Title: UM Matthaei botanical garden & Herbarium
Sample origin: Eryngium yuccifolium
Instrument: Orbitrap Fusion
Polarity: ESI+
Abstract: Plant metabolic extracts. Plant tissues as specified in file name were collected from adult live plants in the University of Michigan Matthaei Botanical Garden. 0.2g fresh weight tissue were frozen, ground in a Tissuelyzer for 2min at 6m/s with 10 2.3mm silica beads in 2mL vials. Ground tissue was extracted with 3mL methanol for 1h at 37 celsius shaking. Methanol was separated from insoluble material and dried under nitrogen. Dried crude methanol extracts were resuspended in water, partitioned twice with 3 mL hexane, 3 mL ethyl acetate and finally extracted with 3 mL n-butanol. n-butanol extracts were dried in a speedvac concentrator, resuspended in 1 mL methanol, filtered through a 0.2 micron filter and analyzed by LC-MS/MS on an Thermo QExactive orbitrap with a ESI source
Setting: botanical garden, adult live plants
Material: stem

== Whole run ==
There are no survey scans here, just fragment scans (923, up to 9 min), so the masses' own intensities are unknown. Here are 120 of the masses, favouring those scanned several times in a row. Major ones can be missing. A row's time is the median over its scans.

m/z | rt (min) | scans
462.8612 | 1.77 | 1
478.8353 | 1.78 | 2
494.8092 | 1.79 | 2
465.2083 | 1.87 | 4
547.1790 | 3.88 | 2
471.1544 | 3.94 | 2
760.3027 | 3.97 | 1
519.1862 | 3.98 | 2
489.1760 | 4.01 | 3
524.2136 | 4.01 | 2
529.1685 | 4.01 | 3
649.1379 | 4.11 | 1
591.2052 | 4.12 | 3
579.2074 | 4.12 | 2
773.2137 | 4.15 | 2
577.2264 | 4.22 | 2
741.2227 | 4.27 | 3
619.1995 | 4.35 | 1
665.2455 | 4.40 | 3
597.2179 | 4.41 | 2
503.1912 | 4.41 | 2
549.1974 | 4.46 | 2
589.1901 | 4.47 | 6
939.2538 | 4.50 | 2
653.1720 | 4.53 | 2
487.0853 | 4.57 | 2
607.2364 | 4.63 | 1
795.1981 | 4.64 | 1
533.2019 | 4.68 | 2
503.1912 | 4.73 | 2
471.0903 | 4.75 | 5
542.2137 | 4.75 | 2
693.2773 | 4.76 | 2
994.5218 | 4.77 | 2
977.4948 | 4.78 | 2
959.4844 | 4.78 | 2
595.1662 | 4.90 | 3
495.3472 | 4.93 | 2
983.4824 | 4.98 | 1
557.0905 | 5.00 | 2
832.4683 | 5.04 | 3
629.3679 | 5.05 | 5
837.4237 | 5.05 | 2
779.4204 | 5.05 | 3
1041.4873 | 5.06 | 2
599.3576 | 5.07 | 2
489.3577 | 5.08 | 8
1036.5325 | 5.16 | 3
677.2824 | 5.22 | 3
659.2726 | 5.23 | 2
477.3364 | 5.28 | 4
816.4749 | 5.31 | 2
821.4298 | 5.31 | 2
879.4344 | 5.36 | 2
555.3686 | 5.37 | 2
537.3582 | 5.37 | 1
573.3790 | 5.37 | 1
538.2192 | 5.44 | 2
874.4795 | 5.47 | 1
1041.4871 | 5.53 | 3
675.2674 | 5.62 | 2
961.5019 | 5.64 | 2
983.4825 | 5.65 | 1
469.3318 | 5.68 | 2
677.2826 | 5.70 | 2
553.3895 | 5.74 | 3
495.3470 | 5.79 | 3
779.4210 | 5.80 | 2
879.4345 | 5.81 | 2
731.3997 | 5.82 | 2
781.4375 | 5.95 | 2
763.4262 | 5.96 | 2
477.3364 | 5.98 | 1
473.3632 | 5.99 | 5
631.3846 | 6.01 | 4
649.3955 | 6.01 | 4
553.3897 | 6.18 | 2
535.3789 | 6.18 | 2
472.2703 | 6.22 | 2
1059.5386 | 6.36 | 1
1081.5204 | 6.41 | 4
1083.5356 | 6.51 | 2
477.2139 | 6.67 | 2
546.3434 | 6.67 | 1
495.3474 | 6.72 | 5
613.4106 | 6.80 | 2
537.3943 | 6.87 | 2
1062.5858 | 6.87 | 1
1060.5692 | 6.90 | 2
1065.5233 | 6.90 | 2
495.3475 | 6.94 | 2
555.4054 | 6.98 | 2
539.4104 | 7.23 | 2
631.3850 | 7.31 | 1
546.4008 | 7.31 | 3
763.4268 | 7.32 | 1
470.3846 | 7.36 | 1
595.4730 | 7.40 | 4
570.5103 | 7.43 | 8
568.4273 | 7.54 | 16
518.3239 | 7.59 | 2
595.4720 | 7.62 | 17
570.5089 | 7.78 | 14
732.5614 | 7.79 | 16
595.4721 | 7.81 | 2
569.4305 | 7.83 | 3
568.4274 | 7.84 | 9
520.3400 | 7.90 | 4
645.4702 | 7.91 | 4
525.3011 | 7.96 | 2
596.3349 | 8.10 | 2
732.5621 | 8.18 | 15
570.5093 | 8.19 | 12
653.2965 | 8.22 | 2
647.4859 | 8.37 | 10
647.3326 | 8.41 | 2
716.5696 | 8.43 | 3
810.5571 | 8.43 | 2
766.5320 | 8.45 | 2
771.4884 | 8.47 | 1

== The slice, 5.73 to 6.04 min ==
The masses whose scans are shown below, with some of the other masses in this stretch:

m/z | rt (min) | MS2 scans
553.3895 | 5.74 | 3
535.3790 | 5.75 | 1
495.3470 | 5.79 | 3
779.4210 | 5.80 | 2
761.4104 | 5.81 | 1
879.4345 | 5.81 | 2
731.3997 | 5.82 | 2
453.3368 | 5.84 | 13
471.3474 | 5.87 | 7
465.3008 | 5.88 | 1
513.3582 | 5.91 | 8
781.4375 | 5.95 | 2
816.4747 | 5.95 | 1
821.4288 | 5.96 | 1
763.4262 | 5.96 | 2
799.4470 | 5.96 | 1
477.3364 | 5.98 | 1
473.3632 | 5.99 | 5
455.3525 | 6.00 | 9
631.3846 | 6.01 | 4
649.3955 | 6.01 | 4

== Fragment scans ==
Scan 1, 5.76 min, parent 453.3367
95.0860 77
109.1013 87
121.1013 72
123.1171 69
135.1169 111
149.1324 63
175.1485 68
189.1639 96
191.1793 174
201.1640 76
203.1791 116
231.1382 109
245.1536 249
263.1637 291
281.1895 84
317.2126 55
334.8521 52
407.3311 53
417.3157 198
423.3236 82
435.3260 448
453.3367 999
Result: Assigned ions: 435.3260 C30H43O2+, 417.3157 C30H41O+, 263.1637 C16H23O3+, 245.1536 C16H21O2+, 203.1791 C15H23+, 191.1793 C14H23+. Composition C30H45O3+; not identified further. (p = 1.00)

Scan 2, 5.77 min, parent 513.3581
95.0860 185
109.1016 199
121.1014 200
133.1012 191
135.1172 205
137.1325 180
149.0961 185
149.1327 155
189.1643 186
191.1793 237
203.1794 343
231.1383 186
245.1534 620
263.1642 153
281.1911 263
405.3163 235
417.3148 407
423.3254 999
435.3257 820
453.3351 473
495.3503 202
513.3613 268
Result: Assigned product ions: 435.3257 C30H43O2+, 423.3254 C29H43O2+, 245.1534 C16H21O2+. Composition C32H49O5+; not identified further. (p = 1.00)

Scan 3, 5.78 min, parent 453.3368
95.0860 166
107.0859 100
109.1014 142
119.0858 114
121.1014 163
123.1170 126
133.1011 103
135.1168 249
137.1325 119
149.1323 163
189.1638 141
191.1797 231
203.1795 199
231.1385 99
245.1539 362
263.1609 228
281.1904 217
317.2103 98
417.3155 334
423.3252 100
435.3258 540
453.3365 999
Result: Composition C30H45O3+; not identified further. (p = 1.00)

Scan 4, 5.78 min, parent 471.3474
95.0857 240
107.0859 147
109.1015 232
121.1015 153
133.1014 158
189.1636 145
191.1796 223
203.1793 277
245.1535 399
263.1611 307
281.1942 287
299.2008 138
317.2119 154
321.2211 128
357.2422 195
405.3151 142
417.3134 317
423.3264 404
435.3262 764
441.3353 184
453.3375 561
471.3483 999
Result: Composition C30H47O4+; not identified further. (p = 1.00)

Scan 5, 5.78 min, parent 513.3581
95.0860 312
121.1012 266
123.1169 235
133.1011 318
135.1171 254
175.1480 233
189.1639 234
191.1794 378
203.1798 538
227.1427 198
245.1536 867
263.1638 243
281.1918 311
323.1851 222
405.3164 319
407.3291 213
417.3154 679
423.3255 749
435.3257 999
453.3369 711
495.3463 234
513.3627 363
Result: Composition C32H49O5+; not identified further. (p = 1.00)

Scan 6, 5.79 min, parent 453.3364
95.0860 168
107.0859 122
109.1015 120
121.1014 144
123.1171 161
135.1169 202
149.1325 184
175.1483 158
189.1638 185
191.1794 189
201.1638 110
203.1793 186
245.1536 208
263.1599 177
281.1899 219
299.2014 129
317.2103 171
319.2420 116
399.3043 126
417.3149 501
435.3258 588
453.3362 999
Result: Composition C30H45O3+; not identified further. (p = 1.00)

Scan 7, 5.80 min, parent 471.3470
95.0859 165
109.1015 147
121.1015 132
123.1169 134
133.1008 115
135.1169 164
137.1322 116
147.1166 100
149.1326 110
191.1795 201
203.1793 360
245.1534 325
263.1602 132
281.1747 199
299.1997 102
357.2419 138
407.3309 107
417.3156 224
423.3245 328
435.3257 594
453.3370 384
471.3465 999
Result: Composition C30H47O4+; not identified further. (p = 1.00)

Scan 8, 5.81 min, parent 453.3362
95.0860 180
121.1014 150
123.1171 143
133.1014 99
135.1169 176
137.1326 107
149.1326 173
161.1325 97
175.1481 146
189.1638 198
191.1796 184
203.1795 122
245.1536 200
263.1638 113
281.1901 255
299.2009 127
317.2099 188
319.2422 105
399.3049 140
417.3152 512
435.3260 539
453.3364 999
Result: Composition C30H45O3+; not identified further. (p = 1.00)

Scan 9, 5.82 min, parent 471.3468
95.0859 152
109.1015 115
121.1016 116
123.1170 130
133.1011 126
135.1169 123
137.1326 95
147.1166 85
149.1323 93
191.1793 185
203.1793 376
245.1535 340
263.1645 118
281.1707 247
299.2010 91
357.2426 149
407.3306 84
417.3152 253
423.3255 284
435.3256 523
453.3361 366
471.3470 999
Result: Fragment formulas: 453.3361 C30H45O3+, 435.3256 C30H43O2+, 203.1793 C15H23+. Composition C30H47O4+; not identified further. (p = 1.00)

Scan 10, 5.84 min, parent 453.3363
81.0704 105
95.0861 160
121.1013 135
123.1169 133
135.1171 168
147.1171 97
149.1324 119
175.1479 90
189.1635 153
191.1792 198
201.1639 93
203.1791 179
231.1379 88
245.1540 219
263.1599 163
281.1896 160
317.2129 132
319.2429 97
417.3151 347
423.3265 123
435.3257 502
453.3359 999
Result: Fragments: 435.3257 C30H43O2+, 417.3151 C30H41O+. Composition C30H45O3+; not identified further. (p = 0.99)

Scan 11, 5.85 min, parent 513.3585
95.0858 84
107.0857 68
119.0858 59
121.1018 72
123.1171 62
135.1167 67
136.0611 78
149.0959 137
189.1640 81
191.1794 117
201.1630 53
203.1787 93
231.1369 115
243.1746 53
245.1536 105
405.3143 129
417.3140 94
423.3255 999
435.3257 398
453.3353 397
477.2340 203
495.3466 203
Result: Fragments: 453.3353 C30H45O3+, 435.3257 C30H43O2+, 423.3255 C29H43O2+. Composition C32H49O5+; not identified further. (p = 1.00)

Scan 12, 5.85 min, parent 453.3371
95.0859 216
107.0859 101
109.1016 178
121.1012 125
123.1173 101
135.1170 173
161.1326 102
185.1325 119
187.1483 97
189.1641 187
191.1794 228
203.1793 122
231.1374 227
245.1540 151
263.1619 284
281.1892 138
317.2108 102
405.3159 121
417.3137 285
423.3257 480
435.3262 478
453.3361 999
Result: Composition C30H45O3+; not identified further. (p = 1.00)

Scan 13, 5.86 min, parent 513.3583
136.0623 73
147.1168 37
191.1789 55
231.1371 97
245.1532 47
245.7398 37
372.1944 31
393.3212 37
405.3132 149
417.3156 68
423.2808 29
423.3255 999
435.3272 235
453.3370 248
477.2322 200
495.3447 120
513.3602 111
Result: Fragments: 453.3370 C30H45O3+, 435.3272 C30H43O2+, 423.3255 C29H43O2+. Composition C32H49O5+; not identified further. (p = 1.00).
Structure candidates for C32H48O5 [M+H]+, most likely first:
0.05 CC(=O)OC1CCC2(C)C(CCC3(C)C2CCC2C4=C(C(C)C)C(=O)C(=O)C4(CO)CCC23C)C1(C)C
0.05 CC(=O)OCC12CCC3(C)C(CCC4C5(C)CCC(O)C(C)(C)C5CCC43C)C1=C(C(C)C)C(=O)C2=O
0.90 something else

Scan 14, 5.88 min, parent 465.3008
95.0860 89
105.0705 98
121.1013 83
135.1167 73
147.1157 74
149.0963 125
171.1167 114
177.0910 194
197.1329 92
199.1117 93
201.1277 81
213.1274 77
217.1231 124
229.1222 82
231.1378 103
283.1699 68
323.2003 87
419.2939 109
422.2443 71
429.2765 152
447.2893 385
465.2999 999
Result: Tentative composition C30H41O4+. (p = 0.89)

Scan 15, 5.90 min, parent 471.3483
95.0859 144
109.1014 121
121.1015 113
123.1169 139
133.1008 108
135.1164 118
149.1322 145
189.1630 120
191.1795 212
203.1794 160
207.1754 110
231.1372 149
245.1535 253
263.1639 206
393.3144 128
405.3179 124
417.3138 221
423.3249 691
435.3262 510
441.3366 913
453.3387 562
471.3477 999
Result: Composition C30H47O4+; not identified further. (p = 1.00)

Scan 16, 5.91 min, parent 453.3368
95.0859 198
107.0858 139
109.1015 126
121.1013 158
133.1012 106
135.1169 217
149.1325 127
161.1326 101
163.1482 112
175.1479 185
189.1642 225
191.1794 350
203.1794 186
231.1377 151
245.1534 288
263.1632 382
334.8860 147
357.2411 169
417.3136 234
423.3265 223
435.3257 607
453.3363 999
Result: Fragments: 435.3257 C30H43O2+, 417.3136 C30H41O+, 263.1632 C16H23O3+, 245.1534 C16H21O2+, 191.1794 C14H23+, 189.1642 C14H21+. Composition C30H45O3+; not identified further. (p = 1.00)

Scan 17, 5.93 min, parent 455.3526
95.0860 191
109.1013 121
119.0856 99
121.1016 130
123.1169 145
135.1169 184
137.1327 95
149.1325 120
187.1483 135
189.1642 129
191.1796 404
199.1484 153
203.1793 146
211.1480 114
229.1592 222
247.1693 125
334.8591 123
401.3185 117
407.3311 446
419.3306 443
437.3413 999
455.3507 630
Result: Peaks explained: 437.3413 C30H45O2+, 419.3306 C30H43O+, 407.3311 C29H43O+, 229.1592 C16H21O+, 191.1796 C14H23+, 95.0860 C7H11+. Composition C30H47O3+; not identified further. (p = 1.00) Likely class: Prenol lipids.

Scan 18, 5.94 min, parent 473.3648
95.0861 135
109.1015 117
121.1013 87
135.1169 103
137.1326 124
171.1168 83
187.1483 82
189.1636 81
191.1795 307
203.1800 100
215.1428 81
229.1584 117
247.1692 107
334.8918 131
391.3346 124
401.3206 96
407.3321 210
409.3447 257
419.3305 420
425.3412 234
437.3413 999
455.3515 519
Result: Fragment formulas: 455.3515 C30H47O3+, 437.3413 C30H45O2+, 419.3305 C30H43O+, 191.1795 C14H23+. Composition C30H49O4+; not identified further. (p = 1.00) Likely class: Prenol lipids.

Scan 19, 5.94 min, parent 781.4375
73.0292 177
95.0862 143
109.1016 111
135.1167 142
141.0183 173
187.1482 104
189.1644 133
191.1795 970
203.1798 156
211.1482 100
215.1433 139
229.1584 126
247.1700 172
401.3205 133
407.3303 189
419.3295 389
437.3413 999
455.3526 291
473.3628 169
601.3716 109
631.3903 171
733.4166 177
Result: Likely formula C41H64O14 ([M+H]+, ion C41H65O14+). (p = 0.99)

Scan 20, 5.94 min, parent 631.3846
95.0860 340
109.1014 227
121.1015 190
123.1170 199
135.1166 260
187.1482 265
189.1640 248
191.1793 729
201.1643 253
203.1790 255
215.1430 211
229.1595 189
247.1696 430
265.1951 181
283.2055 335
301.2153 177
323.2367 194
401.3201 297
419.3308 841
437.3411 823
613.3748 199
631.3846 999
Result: Fragment formulas: 437.3411 C30H45O2+, 419.3308 C30H43O+, 247.1696 C16H23O2+, 191.1793 C14H23+. Composition C36H55O9+; not identified further. (p = 0.99)

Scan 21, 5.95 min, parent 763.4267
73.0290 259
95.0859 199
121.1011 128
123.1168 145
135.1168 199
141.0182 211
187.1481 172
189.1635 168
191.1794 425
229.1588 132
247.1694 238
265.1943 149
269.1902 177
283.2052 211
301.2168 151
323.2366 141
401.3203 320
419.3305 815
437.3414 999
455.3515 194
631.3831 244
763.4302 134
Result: Elutes with scan 19, and the two masses fit one molecule, C41H64O14, as [M+H]+ there and [M+H-H2O]+ here. So this ion is probably C41H63O13+.

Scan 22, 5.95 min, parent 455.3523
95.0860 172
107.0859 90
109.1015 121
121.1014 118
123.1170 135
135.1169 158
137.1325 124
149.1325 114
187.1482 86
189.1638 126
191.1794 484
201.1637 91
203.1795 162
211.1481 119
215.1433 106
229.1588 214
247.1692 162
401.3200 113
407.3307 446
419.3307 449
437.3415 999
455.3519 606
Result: Assigned product ions: 437.3415 C30H45O2+, 191.1794 C14H23+. Composition C30H47O3+; not identified further. (p = 1.00)

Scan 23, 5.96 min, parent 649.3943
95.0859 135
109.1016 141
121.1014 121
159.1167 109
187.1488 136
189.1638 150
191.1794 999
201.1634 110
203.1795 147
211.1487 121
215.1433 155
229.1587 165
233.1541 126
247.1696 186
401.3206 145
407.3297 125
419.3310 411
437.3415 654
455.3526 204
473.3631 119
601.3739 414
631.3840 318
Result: Assigned product ions: 601.3739 C35H53O8+, 437.3415 C30H45O2+, 419.3310 C30H43O+, 191.1794 C14H23+. Likely formula C36H56O10 ([M+H]+, ion C36H57O10+). (p = 0.87)

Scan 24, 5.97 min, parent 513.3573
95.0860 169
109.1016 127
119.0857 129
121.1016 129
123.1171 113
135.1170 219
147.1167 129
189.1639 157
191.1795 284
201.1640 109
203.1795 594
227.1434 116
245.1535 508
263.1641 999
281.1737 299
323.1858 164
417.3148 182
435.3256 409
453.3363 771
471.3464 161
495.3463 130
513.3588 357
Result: Composition C32H49O5+; not identified further. (p = 1.00)

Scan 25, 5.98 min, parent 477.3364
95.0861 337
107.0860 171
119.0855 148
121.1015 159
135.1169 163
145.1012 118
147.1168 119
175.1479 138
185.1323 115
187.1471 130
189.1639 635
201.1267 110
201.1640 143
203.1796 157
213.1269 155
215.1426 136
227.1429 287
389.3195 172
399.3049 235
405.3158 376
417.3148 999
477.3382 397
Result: Fragments: 417.3148 C30H41O+, 405.3158 C29H41O+, 189.1639 C14H21+. Tentative composition C32H45O3+. (p = 0.84)

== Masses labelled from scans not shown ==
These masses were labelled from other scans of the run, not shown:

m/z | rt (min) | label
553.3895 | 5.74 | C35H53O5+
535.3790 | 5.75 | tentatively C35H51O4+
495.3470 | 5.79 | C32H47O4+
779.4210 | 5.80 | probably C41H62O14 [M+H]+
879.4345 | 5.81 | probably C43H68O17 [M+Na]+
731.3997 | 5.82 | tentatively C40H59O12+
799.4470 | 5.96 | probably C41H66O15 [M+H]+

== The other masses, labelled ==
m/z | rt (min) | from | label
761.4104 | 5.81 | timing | probably [M+H-H2O]+ of the molecule that gives 779.4210 (C41H62O14)
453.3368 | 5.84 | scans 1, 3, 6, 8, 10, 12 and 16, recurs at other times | C30H45O3+ (perhaps background, or a peak's tail)
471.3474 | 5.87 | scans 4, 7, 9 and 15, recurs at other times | C30H47O4+ (perhaps background, or a peak's tail)
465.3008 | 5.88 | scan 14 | tentatively C30H41O4+
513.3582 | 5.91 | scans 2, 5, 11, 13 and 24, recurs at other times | C32H49O5+ (perhaps background, or a peak's tail)
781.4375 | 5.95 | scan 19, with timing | probably [M+H-H2O]+ of the molecule that gives 799.4470 (C41H66O15)
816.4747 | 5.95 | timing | probably [M+NH4]+ of the molecule that gives 799.4470 (C41H66O15)
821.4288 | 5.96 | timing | probably [M+Na]+ of the molecule that gives 799.4470 (C41H66O15)
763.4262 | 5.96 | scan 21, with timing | probably [M+H-2H2O]+ of the molecule that gives 799.4470 (C41H66O15)
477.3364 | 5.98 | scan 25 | tentatively C32H45O3+
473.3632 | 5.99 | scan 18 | C30H49O4+
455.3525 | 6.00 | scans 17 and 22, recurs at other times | C30H47O3+ (perhaps background, or a peak's tail)
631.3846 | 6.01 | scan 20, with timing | probably [M+H-H2O]+ of the molecule that gives 649.3955 (C36H56O10)
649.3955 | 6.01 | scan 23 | probably C36H56O10 [M+H]+

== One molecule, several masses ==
- At 5.80 min, 2 masses probably come from one molecule, C41H62O14: 779.4210 [M+H]+ and 761.4104 [M+H-H2O]+.
- At 5.96 min, 5 masses probably come from one molecule, C41H66O15: 799.4470 [M+H]+, 821.4288 [M+Na]+, 816.4747 [M+NH4]+, 781.4375 [M+H-H2O]+ and 763.4262 [M+H-2H2O]+.
- At 6.01 min, 2 masses probably come from one molecule, C36H56O10: 649.3955 [M+H]+ and 631.3846 [M+H-H2O]+.